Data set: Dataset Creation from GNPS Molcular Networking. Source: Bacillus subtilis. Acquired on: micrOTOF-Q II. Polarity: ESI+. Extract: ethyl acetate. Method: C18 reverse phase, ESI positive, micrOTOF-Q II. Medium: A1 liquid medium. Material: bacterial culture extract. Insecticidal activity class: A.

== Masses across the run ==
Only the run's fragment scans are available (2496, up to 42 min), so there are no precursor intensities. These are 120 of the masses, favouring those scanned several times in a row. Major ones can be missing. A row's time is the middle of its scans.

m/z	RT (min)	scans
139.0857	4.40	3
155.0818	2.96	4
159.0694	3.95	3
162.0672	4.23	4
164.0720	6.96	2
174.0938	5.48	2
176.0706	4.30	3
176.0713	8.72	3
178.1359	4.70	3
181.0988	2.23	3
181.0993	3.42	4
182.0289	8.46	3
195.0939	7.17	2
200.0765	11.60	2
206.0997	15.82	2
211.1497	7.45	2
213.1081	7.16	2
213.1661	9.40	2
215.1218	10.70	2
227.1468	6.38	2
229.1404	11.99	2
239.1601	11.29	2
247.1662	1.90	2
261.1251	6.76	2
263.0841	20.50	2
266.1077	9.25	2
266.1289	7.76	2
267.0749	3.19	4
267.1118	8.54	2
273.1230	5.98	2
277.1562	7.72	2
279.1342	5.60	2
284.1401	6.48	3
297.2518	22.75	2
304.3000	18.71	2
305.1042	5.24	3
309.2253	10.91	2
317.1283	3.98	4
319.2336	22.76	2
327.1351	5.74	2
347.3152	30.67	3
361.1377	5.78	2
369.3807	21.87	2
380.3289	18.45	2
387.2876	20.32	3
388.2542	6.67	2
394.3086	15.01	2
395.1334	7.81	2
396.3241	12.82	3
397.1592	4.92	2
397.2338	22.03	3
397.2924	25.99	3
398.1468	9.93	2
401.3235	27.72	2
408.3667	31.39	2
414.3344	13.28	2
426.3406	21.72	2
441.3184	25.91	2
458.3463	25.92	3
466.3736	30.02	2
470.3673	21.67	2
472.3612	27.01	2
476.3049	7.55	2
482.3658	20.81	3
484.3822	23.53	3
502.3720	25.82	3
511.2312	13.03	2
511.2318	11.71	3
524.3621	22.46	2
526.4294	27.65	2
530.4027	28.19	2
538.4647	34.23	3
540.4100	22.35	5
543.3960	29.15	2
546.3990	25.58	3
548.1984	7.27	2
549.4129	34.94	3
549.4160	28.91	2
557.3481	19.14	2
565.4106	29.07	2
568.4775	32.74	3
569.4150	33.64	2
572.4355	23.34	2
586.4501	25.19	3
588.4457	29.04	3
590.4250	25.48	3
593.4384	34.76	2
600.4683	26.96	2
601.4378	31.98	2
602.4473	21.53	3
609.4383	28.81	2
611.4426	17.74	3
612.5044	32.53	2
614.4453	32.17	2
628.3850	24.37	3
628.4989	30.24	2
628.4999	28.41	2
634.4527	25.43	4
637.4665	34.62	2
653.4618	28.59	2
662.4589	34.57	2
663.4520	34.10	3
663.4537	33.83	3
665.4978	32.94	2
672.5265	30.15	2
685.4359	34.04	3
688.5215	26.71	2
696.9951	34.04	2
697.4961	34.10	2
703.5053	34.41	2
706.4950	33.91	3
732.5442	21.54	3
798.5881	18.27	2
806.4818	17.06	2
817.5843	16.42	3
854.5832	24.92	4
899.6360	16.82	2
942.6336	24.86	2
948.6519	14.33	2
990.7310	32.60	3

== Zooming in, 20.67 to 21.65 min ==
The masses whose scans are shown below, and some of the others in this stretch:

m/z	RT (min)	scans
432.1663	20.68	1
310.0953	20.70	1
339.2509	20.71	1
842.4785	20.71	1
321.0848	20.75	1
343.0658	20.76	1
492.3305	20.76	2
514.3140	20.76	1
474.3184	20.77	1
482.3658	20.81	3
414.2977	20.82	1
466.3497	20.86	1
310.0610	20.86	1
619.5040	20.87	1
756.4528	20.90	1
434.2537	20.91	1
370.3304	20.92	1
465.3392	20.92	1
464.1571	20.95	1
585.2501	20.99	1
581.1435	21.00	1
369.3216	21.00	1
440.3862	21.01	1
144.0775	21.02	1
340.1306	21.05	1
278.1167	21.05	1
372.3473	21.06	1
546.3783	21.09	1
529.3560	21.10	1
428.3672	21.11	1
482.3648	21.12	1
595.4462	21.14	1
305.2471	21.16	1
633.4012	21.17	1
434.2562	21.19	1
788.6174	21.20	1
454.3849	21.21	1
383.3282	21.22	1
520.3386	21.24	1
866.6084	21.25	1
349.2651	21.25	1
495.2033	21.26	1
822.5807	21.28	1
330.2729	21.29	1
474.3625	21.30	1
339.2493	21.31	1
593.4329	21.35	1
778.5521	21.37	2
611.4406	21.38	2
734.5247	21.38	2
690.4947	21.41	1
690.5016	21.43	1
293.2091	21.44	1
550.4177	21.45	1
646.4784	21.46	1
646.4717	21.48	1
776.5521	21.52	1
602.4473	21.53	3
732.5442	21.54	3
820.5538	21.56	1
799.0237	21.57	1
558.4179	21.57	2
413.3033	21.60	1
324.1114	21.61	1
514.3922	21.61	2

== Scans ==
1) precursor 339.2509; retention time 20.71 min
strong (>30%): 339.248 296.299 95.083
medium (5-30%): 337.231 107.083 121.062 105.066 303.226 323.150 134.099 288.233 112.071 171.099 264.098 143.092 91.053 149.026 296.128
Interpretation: Precursor loses 2 H2O to 303.226. Formula: undetermined. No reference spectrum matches.

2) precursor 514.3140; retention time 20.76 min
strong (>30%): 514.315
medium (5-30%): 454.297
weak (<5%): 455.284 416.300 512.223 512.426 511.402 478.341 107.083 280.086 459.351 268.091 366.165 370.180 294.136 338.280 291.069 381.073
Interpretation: The ion is C28H45NNaO6+. This ion alone may not settle the call.

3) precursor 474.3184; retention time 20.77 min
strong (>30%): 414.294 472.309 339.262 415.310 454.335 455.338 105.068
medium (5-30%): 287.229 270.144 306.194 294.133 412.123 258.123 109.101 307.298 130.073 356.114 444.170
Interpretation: Tentative composition C28H44NO5+. This ion alone may not settle the call. Some main peaks are unassigned, so the spectrum may be mixed.

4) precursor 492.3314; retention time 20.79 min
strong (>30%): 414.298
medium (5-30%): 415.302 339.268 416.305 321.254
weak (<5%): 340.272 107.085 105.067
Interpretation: Likely formula C28H45NO6 ([M+H]+, ion C28H46NO6+). Class: Steroids and steroid derivatives.
Annotated peaks: 414.298 C26H40NO3+ | 339.268 C24H35O+ | 107.085 C8H11+
Possible structures for C28H45NO6 [M+H]+ (probability): 9% CC(=O)OC1CCC2(C)C(CCC3C2CC(O)C2(C)C(C(C)CCC(=O)NCC(=O)O)CCC32)C1 (in silico) | 3% CC(=O)OC1CCC2(C)C(C1)CC(O)C1C2CCC2(C)C(C(C)CCC(=O)NCC(=O)O)CCC12 (in silico) | 88% other

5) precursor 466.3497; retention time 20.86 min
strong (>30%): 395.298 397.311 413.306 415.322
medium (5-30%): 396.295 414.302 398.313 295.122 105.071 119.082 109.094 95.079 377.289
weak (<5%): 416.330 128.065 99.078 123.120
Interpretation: The ion is C27H48NO5+.
Annotated peaks: 414.302 C26H40NO3+ | 413.306 C27H41O3+ | 105.071 C8H9+

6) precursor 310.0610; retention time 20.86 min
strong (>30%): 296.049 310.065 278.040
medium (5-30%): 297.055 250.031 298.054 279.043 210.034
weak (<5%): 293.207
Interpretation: Ranked ion formulas (unconfirmed): C15H14ClFNO3+, score 0.29. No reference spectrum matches.

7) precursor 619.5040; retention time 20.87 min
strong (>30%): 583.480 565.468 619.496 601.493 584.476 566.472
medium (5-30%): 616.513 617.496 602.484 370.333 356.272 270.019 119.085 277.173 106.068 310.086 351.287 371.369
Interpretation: Precursor loses H2O to 601.493, 2 H2O to 583.480, 3 H2O to 565.468. Formula: undetermined. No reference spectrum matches.

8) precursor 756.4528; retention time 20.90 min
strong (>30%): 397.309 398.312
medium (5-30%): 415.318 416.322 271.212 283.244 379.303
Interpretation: Tentatively Melongoside F, CC1CCC2(OC1)OC1CC3C4CC=C5CC(OC6OC(CO)C(O)C(O)C6OC6OC(CO)C(O)C(O)C6O)CCC5(C)C4CCC3(C)C1C2C or a related isomer (C39H62O13, [M+NH4]+). Class: Steroids and steroid derivatives.
Annotated peaks: 415.318 C27H43O3+ | 397.309 C27H41O2+ | 379.303 C20H43O6+
Possible structures for C39H62O13 [M+NH4]+ (probability): 28% Melongoside F, CC1CCC2(OC1)OC1CC3C4CC=C5CC(OC6OC(CO)C(O)C(O)C6OC6OC(CO)C(O)C(O)C6O)CCC5(C)C4CCC3(C)C1C2C | 25% Funkioside C, CC1CCC2(OC1)OC1CC3C4CC=C5CC(OC6OC(CO)C(OC7OC(CO)C(O)C(O)C7O)C(O)C6O)CCC5(C)C4CCC3(C)C1C2C | 18% CC1CCC2(OC1)OC1CC3C4CC=C5CC(OC6OC(CO)C(O)C(OC7OC(CO)C(O)C(O)C7O)C6O)CCC5(C)C4CCC3(C)C1C2C | 29% other

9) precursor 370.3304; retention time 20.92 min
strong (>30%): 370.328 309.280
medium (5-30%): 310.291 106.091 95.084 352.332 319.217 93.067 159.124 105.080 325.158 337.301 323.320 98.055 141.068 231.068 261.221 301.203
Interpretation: Tentative composition C22H44NO3+.

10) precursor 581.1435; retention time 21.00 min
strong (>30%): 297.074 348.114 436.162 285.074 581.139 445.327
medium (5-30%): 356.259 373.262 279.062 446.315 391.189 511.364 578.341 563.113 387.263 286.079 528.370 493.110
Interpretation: Ranked ion formulas (unconfirmed): C27H36BrCl2N4O+, score 0.10. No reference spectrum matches.

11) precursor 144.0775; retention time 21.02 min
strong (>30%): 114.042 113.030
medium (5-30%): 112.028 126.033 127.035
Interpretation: Tentative composition C5H10N3O2+.

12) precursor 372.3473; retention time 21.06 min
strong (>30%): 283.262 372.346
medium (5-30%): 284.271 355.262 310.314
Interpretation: Tentative composition C22H46NO3+.
Annotated peaks: 372.346 precursor | 283.262 C18H35O2+

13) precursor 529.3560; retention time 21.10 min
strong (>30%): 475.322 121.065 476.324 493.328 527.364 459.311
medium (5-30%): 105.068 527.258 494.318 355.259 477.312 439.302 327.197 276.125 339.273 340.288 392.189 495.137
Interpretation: Precursor loses H2O + NH3 to 494.318, 2 H2O to 493.328, 3 H2O to 475.322. Formula: undetermined. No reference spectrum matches.

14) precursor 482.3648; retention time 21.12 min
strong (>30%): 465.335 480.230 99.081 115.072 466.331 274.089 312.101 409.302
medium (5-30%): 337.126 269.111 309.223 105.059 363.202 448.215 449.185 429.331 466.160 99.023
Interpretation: Precursor loses NH3 to 465.335. Formula: undetermined. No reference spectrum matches.

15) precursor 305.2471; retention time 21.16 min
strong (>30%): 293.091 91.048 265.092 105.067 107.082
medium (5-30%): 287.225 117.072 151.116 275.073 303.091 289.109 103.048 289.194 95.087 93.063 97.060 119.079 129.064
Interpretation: Fragments with one fitting formula: 103.048 C3H7N2O2+. Formula: undetermined. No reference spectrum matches.

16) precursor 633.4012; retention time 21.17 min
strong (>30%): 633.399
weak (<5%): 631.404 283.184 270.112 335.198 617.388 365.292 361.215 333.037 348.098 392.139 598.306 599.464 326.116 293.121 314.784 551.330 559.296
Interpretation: Tentative composition C37H58KN2O4+. This ion alone may not settle the call.
Annotated peaks: 633.399 precursor | 551.330 C36H48KO2+ | 283.184 C18H28K+

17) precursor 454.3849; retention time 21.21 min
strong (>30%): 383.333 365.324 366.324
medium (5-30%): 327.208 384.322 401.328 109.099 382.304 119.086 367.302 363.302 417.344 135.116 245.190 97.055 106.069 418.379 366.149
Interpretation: Ranked ion formulas (unconfirmed): C27H52NO4+, score 0.14. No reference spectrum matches.

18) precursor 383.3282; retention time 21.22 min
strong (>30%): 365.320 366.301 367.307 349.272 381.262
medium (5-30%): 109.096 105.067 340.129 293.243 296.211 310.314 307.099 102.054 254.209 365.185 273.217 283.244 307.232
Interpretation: Precursor loses NH3 to 366.301. Fragments with one fitting formula: 102.054 C4H8NO2+. Formula: undetermined. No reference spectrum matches.

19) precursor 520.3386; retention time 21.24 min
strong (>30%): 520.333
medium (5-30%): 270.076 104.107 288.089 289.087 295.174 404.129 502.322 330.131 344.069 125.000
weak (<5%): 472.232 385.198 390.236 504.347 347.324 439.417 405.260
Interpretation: Precursor loses H2O to 502.322. Fragments with one fitting formula: 104.107 C5H14NO+. Possible markers: 104.107 (choline). Formula: undetermined. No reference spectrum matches.

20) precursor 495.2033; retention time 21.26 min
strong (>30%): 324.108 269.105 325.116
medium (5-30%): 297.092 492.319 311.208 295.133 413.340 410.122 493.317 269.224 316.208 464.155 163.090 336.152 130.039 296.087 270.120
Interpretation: Precursor loses CH5N to 464.155. Formula: undetermined. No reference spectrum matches.

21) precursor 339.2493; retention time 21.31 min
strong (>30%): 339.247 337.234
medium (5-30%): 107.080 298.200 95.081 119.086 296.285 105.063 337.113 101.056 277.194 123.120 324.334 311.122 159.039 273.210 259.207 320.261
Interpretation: Fragments with one fitting formula: 107.080 C3H11N2O2+, 105.063 C3H9N2O2+. Formula: undetermined. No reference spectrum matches.

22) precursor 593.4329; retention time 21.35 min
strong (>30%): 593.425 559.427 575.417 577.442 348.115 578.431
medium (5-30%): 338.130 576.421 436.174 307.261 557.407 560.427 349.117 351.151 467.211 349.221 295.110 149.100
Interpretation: Precursor loses H2O to 575.417, 2 H2O to 557.407. Formula: undetermined. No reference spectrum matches.

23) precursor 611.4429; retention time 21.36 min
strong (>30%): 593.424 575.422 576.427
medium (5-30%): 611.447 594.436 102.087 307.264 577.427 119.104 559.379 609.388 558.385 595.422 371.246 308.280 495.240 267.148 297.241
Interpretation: Tentative composition C37H59N2O5+.
Annotated peaks: 593.424 C37H57N2O4+ | 575.422 C37H55N2O3+ | 307.264 C20H35O2+ | 297.241 C18H33O3+ | 267.148 C17H19N2O+

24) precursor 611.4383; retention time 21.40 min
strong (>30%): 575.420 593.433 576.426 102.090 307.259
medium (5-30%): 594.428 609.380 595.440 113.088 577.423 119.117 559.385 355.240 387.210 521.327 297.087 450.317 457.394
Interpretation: Fragments with one fitting formula: 119.117 C5H15N2O+. Formula: undetermined. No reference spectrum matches.

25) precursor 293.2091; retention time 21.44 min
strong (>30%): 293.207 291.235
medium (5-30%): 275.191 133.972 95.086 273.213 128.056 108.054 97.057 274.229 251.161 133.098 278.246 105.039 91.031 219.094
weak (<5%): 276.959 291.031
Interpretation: Precursor loses C3H6 to 251.161. Fragments with one fitting formula: 95.086 C7H11+. Formula: undetermined. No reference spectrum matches.

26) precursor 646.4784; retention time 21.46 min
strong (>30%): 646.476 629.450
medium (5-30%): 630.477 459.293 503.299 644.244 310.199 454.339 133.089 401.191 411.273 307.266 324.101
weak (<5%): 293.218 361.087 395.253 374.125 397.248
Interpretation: Precursor loses NH3 to 629.450. Ranked ion formulas (unconfirmed): C37H64N3O6+, score 0.25. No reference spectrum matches.

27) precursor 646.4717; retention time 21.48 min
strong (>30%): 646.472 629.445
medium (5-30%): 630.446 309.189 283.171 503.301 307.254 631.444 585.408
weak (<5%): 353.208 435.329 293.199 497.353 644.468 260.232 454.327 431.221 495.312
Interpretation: Precursor loses NH3 to 629.445. Formula: undetermined. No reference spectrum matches.

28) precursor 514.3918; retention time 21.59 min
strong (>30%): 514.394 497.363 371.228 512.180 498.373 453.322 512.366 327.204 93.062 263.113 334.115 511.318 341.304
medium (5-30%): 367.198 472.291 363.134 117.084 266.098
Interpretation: Precursor loses NH3 to 497.363. Formula: undetermined. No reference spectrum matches.

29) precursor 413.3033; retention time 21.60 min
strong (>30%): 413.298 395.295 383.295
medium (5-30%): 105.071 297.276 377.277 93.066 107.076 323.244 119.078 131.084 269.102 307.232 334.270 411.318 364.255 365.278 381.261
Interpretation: Precursor loses 2 H2O to 377.277. Formula: undetermined. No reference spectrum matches.

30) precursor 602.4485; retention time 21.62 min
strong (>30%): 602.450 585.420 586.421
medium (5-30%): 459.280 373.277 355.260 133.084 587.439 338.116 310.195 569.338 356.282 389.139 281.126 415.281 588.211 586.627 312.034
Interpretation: Precursor loses NH3 to 585.420. Ranked ion formulas (unconfirmed): C35H60N3O5+, score 0.16. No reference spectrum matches.

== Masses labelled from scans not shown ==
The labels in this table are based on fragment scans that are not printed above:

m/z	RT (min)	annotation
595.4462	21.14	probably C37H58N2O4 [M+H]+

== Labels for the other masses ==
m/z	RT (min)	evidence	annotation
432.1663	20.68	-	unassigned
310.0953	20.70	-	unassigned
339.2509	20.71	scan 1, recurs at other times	unassigned (perhaps background, or a peak's tail)
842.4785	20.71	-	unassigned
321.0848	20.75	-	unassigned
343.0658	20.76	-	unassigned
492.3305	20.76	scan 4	probably C28H45NO6 [M+H]+
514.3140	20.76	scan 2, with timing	probably [M+Na]+ of the molecule that gives 492.3305 (C28H45NO6)
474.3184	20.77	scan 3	tentatively C28H44NO5+ (the spectrum may be mixed)
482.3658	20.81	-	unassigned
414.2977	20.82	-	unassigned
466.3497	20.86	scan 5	C27H48NO5+
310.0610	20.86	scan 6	unassigned
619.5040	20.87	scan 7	unassigned
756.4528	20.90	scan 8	tentatively Melongoside F or an isomer, C39H62O13 [M+NH4]+
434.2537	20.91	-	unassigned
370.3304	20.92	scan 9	tentatively C22H44NO3+
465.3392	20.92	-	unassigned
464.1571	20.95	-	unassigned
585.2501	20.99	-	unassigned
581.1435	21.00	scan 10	unassigned
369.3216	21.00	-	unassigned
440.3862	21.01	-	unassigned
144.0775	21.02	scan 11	tentatively C5H10N3O2+
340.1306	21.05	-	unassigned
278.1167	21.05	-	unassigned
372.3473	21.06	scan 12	tentatively C22H46NO3+
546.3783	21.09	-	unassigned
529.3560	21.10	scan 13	unassigned
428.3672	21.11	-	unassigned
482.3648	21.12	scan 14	unassigned
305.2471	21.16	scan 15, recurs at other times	unassigned (perhaps background, or a peak's tail)
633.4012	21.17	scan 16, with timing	probably [M+K]+ of the molecule that gives 595.4462 (C37H58N2O4)
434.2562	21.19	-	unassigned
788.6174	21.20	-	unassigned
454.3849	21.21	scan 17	unassigned
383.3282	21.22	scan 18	unassigned
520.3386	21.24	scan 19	unassigned
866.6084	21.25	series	probably a PEG-type polymer or detergent, in a series 44.026 Da apart in neutral mass
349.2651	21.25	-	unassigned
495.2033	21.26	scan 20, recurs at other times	unassigned (perhaps background, or a peak's tail)
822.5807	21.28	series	probably a PEG-type polymer or detergent, in a series 44.026 Da apart in neutral mass
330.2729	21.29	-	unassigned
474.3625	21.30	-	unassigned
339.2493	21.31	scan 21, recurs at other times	unassigned (perhaps background, or a peak's tail)
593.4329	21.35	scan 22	unassigned
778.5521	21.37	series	probably a PEG-type polymer or detergent, in a series 44.026 Da apart in neutral mass
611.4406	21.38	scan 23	tentatively C37H59N2O5+
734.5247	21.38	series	probably a PEG-type polymer or detergent, in a series 44.026 Da apart in neutral mass
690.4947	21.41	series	probably a PEG-type polymer or detergent, in a series 44.026 Da apart in neutral mass
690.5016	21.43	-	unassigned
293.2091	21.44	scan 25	unassigned
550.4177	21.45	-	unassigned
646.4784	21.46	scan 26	unassigned
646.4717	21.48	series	probably a PEG-type polymer or detergent, in a series 44.026 Da apart in neutral mass
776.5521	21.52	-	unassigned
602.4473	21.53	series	probably a PEG-type polymer or detergent, in a series 44.026 Da apart in neutral mass
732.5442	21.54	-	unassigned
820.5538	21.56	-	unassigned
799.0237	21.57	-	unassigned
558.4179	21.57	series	probably a PEG-type polymer or detergent, in a series 44.026 Da apart in neutral mass
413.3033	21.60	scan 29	unassigned
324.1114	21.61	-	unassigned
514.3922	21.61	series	probably a PEG-type polymer or detergent, in a series 44.026 Da apart in neutral mass

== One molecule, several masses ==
- At 20.76 min, 2 masses probably come from one molecule, C28H45NO6: 492.3305 [M+H]+ and 514.3140 [M+Na]+.
- At 21.14 min, 2 masses probably come from one molecule, C37H58N2O4: 595.4462 [M+H]+ and 633.4012 [M+K]+.